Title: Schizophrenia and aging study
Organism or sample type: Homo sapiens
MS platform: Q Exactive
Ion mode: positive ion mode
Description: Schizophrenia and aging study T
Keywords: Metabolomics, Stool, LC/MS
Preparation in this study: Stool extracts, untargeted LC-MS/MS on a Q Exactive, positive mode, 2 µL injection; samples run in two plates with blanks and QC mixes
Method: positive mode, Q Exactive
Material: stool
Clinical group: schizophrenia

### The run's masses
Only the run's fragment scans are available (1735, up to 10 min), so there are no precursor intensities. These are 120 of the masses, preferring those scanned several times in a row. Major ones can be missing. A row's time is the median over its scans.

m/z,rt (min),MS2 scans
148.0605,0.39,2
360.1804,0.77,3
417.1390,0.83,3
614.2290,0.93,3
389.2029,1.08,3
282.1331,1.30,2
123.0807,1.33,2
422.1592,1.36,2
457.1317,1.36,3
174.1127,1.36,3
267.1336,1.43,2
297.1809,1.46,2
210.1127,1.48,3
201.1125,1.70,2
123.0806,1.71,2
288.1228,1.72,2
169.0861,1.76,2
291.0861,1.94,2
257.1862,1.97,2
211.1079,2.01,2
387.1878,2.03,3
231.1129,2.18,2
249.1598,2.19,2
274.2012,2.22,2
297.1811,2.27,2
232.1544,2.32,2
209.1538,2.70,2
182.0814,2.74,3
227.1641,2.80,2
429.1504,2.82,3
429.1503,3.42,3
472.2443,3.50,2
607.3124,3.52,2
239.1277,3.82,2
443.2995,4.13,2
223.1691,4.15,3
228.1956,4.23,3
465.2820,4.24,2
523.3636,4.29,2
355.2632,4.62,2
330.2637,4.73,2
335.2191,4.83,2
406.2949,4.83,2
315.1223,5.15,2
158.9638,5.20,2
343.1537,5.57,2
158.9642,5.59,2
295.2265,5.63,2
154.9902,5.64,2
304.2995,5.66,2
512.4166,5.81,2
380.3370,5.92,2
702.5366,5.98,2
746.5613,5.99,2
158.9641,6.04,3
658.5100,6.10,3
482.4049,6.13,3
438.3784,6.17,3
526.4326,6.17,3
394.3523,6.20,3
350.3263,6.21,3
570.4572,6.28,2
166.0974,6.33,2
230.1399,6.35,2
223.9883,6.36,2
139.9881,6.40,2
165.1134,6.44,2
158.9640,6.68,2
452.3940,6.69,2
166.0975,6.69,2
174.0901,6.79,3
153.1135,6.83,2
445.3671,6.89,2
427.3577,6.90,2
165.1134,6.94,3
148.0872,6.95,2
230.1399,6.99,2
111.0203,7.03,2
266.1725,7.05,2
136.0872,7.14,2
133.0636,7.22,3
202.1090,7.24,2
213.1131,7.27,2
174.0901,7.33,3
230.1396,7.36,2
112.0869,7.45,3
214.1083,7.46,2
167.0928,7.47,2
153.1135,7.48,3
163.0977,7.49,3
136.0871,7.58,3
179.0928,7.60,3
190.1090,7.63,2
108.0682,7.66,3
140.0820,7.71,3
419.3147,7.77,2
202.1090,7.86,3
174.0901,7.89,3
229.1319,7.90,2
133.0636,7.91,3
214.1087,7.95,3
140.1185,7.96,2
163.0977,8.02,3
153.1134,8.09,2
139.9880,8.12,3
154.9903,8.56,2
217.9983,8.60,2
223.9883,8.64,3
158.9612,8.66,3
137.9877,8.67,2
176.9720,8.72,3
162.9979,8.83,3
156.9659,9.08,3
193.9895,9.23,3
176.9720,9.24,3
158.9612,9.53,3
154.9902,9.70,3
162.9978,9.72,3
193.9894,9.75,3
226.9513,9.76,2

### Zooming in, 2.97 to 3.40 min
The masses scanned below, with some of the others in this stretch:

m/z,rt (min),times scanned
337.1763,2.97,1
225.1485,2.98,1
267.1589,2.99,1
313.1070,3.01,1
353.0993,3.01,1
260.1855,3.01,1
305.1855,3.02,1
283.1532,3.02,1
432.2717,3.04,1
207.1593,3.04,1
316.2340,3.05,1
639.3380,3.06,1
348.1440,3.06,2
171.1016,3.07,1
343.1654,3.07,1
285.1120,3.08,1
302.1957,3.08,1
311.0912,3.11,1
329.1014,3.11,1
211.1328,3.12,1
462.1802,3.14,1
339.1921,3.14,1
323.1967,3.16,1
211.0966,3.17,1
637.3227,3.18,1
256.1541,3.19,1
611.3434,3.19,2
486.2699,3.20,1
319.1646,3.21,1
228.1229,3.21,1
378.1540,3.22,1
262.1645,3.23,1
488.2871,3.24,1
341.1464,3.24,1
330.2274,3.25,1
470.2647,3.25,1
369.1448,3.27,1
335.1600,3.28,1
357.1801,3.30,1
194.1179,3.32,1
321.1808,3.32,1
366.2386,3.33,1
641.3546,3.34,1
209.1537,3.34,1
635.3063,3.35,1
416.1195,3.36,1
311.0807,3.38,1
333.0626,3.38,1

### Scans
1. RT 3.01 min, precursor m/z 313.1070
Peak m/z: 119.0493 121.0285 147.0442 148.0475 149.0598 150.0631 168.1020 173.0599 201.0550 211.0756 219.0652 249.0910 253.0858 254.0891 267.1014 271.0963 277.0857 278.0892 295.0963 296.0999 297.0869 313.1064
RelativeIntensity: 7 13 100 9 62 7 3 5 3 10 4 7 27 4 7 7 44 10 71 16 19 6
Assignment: Assigned ions: 295.0963 C18H15O4+, 149.0598 C9H9O2+, 147.0442 C9H7O2+. The ion is C18H17O5+. Estimated probability 1.00.

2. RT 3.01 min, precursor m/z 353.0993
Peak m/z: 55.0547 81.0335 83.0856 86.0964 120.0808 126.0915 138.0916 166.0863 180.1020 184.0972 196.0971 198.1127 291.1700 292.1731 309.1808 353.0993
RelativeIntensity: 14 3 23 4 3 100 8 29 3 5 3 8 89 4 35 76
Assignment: Tentative composition C18H18NaO6+. This ion alone may not settle the call. Some main peaks are unassigned, so the spectrum may be mixed.

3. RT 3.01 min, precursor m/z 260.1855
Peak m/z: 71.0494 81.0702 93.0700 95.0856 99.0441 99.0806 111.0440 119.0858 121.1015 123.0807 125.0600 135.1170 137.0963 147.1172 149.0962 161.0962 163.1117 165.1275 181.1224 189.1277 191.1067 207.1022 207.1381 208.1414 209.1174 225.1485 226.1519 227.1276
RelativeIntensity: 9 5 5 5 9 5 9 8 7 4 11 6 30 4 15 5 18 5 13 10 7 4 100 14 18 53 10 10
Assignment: Peaks explained: 225.1485 C13H21O3+, 207.1381 C13H19O2+, 137.0963 C9H13O+. Likely formula C13H22O4 ([M+NH4]+, ion C13H26NO4+). Estimated probability 0.95.

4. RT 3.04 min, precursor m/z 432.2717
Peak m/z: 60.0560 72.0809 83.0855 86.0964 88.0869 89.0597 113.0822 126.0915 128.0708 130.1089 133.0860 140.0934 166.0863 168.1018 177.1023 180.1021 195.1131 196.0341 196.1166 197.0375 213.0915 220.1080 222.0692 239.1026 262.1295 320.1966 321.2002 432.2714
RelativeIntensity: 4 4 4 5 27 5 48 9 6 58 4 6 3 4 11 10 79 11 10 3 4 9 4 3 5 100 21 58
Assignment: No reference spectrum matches. Formula: undetermined. Fragments with one fitting formula: 140.0934 C5H10N5+, 128.0708 C6H10NO2+, 126.0915 C7H12NO+, 113.0822 C4H9N4+, 88.0869 C3H10N3+.

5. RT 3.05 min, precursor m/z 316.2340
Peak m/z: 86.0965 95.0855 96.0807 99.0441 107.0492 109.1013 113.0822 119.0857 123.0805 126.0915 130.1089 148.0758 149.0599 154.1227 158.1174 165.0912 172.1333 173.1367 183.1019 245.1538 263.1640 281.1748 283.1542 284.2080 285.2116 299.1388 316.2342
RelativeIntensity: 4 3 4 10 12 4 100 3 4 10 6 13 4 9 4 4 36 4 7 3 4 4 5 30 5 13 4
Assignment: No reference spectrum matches. Ranked ion formulas (unconfirmed): C14H30N5O3+, score 0.19. Losses from the precursor: CH4O to 284.2080. Fragments with one fitting formula: 154.1227 C9H16NO+, 113.0822 C4H9N4+, 107.0492 C7H7O+, 99.0441 C5H7O2+.

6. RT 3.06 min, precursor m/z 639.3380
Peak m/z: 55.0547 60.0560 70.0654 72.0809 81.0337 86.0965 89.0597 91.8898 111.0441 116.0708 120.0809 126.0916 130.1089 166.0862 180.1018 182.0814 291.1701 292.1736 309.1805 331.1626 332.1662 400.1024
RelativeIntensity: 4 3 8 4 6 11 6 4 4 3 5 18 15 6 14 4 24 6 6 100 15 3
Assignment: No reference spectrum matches. Formula: undetermined. Fragments with one fitting formula: 126.0916 C7H12NO+, 89.0597 C4H9O2+, 86.0965 C5H12N+, 81.0337 C5H5O+, 70.0654 C4H8N+.

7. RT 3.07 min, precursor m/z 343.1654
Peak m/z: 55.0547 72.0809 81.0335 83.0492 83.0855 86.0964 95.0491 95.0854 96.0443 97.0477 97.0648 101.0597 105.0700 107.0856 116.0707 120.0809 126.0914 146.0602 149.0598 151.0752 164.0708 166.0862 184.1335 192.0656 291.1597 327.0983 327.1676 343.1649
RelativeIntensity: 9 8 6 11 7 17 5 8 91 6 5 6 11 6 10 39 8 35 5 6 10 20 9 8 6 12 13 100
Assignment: Assigned product ions: 166.0862 C9H12NO2+, 146.0602 C9H8NO+, 120.0809 C8H10N+, 96.0443 C5H6NO+. Likely formula C19H22N2O4 ([M+H]+, ion C19H23N2O4+). Estimated probability 0.82. Class: Carboxylic acids and derivatives.

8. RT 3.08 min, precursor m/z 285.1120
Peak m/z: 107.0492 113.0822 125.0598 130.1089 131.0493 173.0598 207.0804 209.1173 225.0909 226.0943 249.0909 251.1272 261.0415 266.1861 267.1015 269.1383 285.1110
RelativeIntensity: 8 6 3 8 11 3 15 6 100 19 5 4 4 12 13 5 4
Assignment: Assigned product ions: 267.1015 C17H15O3+, 225.0909 C15H13O2+, 207.0804 C15H11O+, 131.0493 C9H7O+. Likely formula C17H16O4 ([M+H]+, ion C17H17O4+). Estimated probability 0.89.

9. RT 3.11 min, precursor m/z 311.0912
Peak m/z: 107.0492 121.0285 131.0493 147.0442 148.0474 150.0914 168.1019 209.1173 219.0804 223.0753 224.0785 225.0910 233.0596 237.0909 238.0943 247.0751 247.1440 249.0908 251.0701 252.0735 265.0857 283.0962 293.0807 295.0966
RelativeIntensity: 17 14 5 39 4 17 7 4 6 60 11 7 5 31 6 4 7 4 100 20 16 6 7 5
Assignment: Fragments: 265.0857 C17H13O3+, 251.0701 C16H11O3+, 237.0909 C16H13O2+, 223.0753 C15H11O2+, 147.0442 C9H7O2+, 107.0492 C7H7O+. Likely formula C18H14O5 ([M+H]+, ion C18H15O5+). Estimated probability 0.90.

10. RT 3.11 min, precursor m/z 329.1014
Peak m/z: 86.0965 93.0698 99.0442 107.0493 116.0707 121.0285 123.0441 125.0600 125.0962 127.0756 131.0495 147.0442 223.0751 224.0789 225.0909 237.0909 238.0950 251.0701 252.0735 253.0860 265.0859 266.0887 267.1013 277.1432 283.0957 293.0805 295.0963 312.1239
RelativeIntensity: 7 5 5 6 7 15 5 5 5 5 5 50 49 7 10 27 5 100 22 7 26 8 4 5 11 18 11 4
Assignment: Assigned ions: 251.0701 C16H11O3+, 237.0909 C16H13O2+, 223.0751 C15H11O2+, 147.0442 C9H7O2+. The ion is C18H17O6+. Estimated probability 1.00.

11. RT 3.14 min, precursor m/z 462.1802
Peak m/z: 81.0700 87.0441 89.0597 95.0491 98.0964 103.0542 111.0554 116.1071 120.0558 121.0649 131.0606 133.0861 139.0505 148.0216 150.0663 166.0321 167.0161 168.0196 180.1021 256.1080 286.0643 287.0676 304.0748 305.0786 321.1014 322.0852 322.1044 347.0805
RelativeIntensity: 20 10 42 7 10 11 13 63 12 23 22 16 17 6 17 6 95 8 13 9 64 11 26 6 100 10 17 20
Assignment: Fragments: 321.1014 C14H17N4O3S+, 286.0643 C14H12N3O2S+, 167.0161 C8H7O2S+. Likely formula C21H27N5O5S ([M+H]+, ion C21H28N5O5S+). Estimated probability 0.96. Class: Benzene and substituted derivatives.
Ranked candidates for C21H27N5O5S [M+H]+: 4-trans-Hydroxyglipizide, Cc1cnc(C(=O)NCCc2ccc(S(=O)(=O)NC(=O)NC3CCC(O)CC3)cc2)cn1 (48%) | 3-cis-Hydroxyglipizide, Cc1cnc(C(=O)NCCc2ccc(S(=O)(=O)NC(=O)NC3CCCC(O)C3)cc2)cn1 (16%) | none of these (36%)

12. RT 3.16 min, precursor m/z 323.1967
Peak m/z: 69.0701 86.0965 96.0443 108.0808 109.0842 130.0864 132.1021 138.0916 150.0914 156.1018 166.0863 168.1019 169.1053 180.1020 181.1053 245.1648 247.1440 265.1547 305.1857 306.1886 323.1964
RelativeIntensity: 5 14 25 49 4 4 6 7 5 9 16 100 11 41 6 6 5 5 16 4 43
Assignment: Assigned product ions: 180.1020 C10H14NO2+, 168.1019 C9H14NO2+, 108.0808 C7H10N+. Tentative composition C17H27N2O4+. Estimated probability 0.81.

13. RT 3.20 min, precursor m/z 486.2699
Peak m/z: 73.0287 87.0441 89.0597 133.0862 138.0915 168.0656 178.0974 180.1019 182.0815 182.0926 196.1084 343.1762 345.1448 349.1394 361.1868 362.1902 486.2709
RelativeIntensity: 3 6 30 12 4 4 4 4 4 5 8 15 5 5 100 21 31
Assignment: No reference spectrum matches. Formula: undetermined. Fragments with one fitting formula: 133.0862 C6H13O3+, 89.0597 C4H9O2+, 87.0441 C4H7O2+. Possible markers: 89.0597 (polyethylene glycol unit).

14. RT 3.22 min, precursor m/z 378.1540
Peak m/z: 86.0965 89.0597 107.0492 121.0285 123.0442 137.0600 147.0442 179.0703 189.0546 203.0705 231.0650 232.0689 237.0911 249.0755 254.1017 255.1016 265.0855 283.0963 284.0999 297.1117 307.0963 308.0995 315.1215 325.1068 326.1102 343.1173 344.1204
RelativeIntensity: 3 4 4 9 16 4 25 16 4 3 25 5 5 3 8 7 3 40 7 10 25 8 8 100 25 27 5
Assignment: Assigned ions: 325.1068 C19H17O5+, 283.0963 C17H15O4+. Likely formula C19H20O7 ([M+NH4]+, ion C19H24NO7+). Estimated probability 0.94.

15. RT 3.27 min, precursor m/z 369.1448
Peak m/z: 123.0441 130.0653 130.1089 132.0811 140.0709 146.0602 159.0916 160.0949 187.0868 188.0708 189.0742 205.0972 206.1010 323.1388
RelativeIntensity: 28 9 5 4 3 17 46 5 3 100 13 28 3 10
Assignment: Fragments: 323.1388 C19H19N2O3+, 205.0972 C11H13N2O2+, 188.0708 C11H10NO2+, 159.0916 C10H11N2+, 146.0602 C9H8NO+, 123.0441 C7H7O2+. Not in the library, but it fragments like a known compound (O=C(CCc1ccccc1)NC(Cc1c[nH]c2ccccc12)C(=O)O) offset by +31.9898 = +O2. 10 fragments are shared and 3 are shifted. Formula C20H20N2O5, [M+H]+. Suggests two more oxygens. The link is tentative.

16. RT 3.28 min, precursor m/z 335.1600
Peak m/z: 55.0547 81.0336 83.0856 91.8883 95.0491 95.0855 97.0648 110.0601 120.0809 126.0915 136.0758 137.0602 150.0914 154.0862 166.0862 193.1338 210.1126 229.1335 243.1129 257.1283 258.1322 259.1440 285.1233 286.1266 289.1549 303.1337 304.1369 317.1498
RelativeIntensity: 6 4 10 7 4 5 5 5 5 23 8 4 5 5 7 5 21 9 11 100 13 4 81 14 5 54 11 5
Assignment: Assigned ions: 285.1233 C16H17N2O3+, 257.1283 C15H17N2O2+. Likely formula C17H22N2O5 ([M+H]+, ion C17H23N2O5+). Estimated probability 0.95.

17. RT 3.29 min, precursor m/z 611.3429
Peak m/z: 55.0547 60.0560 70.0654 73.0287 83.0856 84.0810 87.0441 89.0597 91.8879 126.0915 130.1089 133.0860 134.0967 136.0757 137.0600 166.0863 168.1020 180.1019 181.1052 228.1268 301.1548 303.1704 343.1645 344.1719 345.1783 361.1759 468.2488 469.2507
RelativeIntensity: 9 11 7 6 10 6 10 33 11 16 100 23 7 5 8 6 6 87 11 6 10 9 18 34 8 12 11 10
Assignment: Tentative composition C33H47N4O7+. Estimated probability 0.57.

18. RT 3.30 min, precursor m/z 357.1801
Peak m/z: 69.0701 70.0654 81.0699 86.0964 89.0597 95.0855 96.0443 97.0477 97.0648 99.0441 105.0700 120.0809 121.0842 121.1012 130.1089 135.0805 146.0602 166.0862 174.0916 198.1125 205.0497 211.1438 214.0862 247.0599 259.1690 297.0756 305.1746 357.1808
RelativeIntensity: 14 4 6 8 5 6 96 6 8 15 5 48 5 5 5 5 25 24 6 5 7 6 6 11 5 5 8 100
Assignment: Peaks explained: 166.0862 C9H12NO2+, 146.0602 C9H8NO+, 120.0809 C8H10N+, 99.0441 C5H7O2+, 96.0443 C5H6NO+, 69.0701 C5H9+. Likely formula C20H24N2O4 ([M+H]+, ion C20H25N2O4+). Estimated probability 0.81. Class: Carboxylic acids and derivatives.

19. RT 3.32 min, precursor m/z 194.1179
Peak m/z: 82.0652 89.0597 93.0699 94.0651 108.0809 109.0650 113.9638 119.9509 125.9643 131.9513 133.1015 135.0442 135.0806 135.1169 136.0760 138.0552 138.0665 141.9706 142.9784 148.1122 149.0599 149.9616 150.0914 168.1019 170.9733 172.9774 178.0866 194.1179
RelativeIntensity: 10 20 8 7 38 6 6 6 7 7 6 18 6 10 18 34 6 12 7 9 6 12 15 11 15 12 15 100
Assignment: Assigned ions: 138.0552 C7H8NO2+, 136.0760 C8H10NO+, 108.0809 C7H10N+. Likely formula C11H15NO2 ([M+H]+, ion C11H16NO2+). Estimated probability 0.90.
Ranked candidates for C11H15NO2 [M+H]+: 4-(Butylamino)benzoic acid, CCCCNc1ccc(C(=O)O)cc1 (7%) | Butyl 4-aminobenzoate, CCCCOC(=O)c1ccc(N)cc1 (4%) | none of these (89%)

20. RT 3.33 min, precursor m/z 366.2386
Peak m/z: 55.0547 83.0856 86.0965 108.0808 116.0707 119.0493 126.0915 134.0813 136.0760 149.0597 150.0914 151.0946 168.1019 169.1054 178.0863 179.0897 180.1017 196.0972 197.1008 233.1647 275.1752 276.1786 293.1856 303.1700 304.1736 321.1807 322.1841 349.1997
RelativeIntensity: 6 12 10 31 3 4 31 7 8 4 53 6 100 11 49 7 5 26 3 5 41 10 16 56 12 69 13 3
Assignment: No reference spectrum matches. Ranked ion formulas (unconfirmed): C19H32N3O4+, score 0.63. The first would be C19H31N3O4 as [M+H]+. If C19H32N3O4+: fragments: 321.1807 C17H25N2O4+, 168.1019 C9H14NO2+. Losses from the precursor: C2H7N to 321.1807, C3H9NO2 to 275.1752.

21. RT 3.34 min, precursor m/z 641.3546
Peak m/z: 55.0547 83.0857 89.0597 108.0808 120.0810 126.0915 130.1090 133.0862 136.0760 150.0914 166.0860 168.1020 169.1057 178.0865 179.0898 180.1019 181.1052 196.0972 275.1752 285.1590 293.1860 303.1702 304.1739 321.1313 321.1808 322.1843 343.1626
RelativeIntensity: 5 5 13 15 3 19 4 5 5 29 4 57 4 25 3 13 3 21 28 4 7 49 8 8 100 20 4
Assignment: Tentative composition C34H49N4O8+. This ion alone may not settle the call. Estimated probability 0.80.

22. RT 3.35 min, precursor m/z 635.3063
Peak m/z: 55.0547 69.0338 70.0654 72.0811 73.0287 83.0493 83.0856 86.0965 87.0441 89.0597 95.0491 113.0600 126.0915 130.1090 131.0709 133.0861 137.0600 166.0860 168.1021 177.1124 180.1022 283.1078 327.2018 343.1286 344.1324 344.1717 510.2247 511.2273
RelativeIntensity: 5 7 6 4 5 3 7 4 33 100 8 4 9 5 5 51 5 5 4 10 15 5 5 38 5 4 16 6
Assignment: Peaks explained: 510.2247 C27H32N3O7+, 343.1286 C18H19N2O5+, 87.0441 C4H7O2+. Tentative composition C34H43N4O8+. Estimated probability 0.65.

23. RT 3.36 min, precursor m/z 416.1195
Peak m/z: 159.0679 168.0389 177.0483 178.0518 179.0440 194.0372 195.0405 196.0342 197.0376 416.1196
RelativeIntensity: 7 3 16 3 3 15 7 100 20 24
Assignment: Tentative composition C21H23ClN3O2S+. This ion alone may not settle the call. Estimated probability 0.67.

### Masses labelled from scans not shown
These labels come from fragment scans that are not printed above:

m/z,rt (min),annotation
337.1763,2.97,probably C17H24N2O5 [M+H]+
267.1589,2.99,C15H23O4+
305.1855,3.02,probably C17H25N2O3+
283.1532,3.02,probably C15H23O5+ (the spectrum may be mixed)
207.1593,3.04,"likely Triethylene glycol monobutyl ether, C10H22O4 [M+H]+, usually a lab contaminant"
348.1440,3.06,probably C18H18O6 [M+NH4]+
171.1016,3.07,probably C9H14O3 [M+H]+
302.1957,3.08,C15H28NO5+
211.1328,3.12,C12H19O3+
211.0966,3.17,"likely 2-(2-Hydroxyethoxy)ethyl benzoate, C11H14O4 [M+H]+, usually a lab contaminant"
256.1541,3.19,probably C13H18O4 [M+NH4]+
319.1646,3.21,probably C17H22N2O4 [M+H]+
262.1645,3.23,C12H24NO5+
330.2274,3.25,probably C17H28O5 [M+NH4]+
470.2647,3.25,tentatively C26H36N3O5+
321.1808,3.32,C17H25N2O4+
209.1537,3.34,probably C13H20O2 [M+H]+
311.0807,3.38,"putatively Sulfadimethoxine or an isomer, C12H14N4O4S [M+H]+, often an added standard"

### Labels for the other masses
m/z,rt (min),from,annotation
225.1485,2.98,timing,probably [M+H-H2O]+ of the molecule that gives 260.1855 (C13H22O4)
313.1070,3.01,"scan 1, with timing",probably [M+H-H2O]+ of the molecule that gives 348.1440 (C18H18O6)
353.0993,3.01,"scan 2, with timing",probably [M+Na]+ of the molecule that gives 348.1440 (C18H18O6)
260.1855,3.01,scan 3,probably C13H22O4 [M+NH4]+
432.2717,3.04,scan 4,unknown
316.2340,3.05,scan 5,unknown
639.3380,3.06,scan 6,unknown
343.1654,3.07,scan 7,probably C19H22N2O4 [M+H]+
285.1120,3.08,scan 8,probably C17H16O4 [M+H]+
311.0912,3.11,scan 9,probably C18H14O5 [M+H]+
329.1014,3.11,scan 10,C18H17O6+
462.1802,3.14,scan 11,probably C21H27N5O5S [M+H]+
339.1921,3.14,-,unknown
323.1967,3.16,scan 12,tentatively C17H27N2O4+
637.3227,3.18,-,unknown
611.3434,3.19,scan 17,tentatively C33H47N4O7+
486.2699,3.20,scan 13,unknown
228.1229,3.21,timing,"probably [M+NH4]+ of the molecule that gives 211.0966 (likely 2-(2-Hydroxyethoxy)ethyl benzoate), usually a lab contaminant"
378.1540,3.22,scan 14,probably C19H20O7 [M+NH4]+
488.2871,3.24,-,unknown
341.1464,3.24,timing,probably [M+Na]+ of the molecule that gives 319.1646 (C17H22N2O4)
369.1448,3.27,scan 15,probably C20H20N2O5 [M+H]+
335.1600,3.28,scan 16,probably C17H22N2O5 [M+H]+
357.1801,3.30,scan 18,probably C20H24N2O4 [M+H]+
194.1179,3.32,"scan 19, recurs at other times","probably C11H15NO2 [M+H]+ (perhaps background, or a peak's tail)"
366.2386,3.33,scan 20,unknown
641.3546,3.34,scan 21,tentatively C34H49N4O8+
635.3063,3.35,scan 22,tentatively C34H43N4O8+
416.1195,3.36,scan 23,tentatively C21H23ClN3O2S+
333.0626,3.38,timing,"probably [M+Na]+ of the molecule that gives 311.0807 (putatively Sulfadimethoxine or an isomer), often an added standard"

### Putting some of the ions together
- At 3.01 min, 2 masses probably come from one molecule, C13H22O4: 260.1855 [M+NH4]+ and 225.1485 [M+H-H2O]+.
- At 3.06 min, 3 masses probably come from one molecule, C18H18O6: 348.1440 [M+NH4]+, 353.0993 [M+Na]+ and 313.1070 [M+H-H2O]+.
- At 3.17 min, 2 masses probably come from one molecule, likely 2-(2-Hydroxyethoxy)ethyl benzoate (C11H14O4), usually a lab contaminant: 211.0966 [M+H]+ and 228.1229 [M+NH4]+.
- At 3.21 min, 2 masses probably come from one molecule, C17H22N2O4: 319.1646 [M+H]+ and 341.1464 [M+Na]+.
- At 3.38 min, 2 masses probably come from one molecule, putatively Sulfadimethoxine or an isomer (C12H14N4O4S), often an added standard: 311.0807 [M+H]+ and 333.0626 [M+Na]+.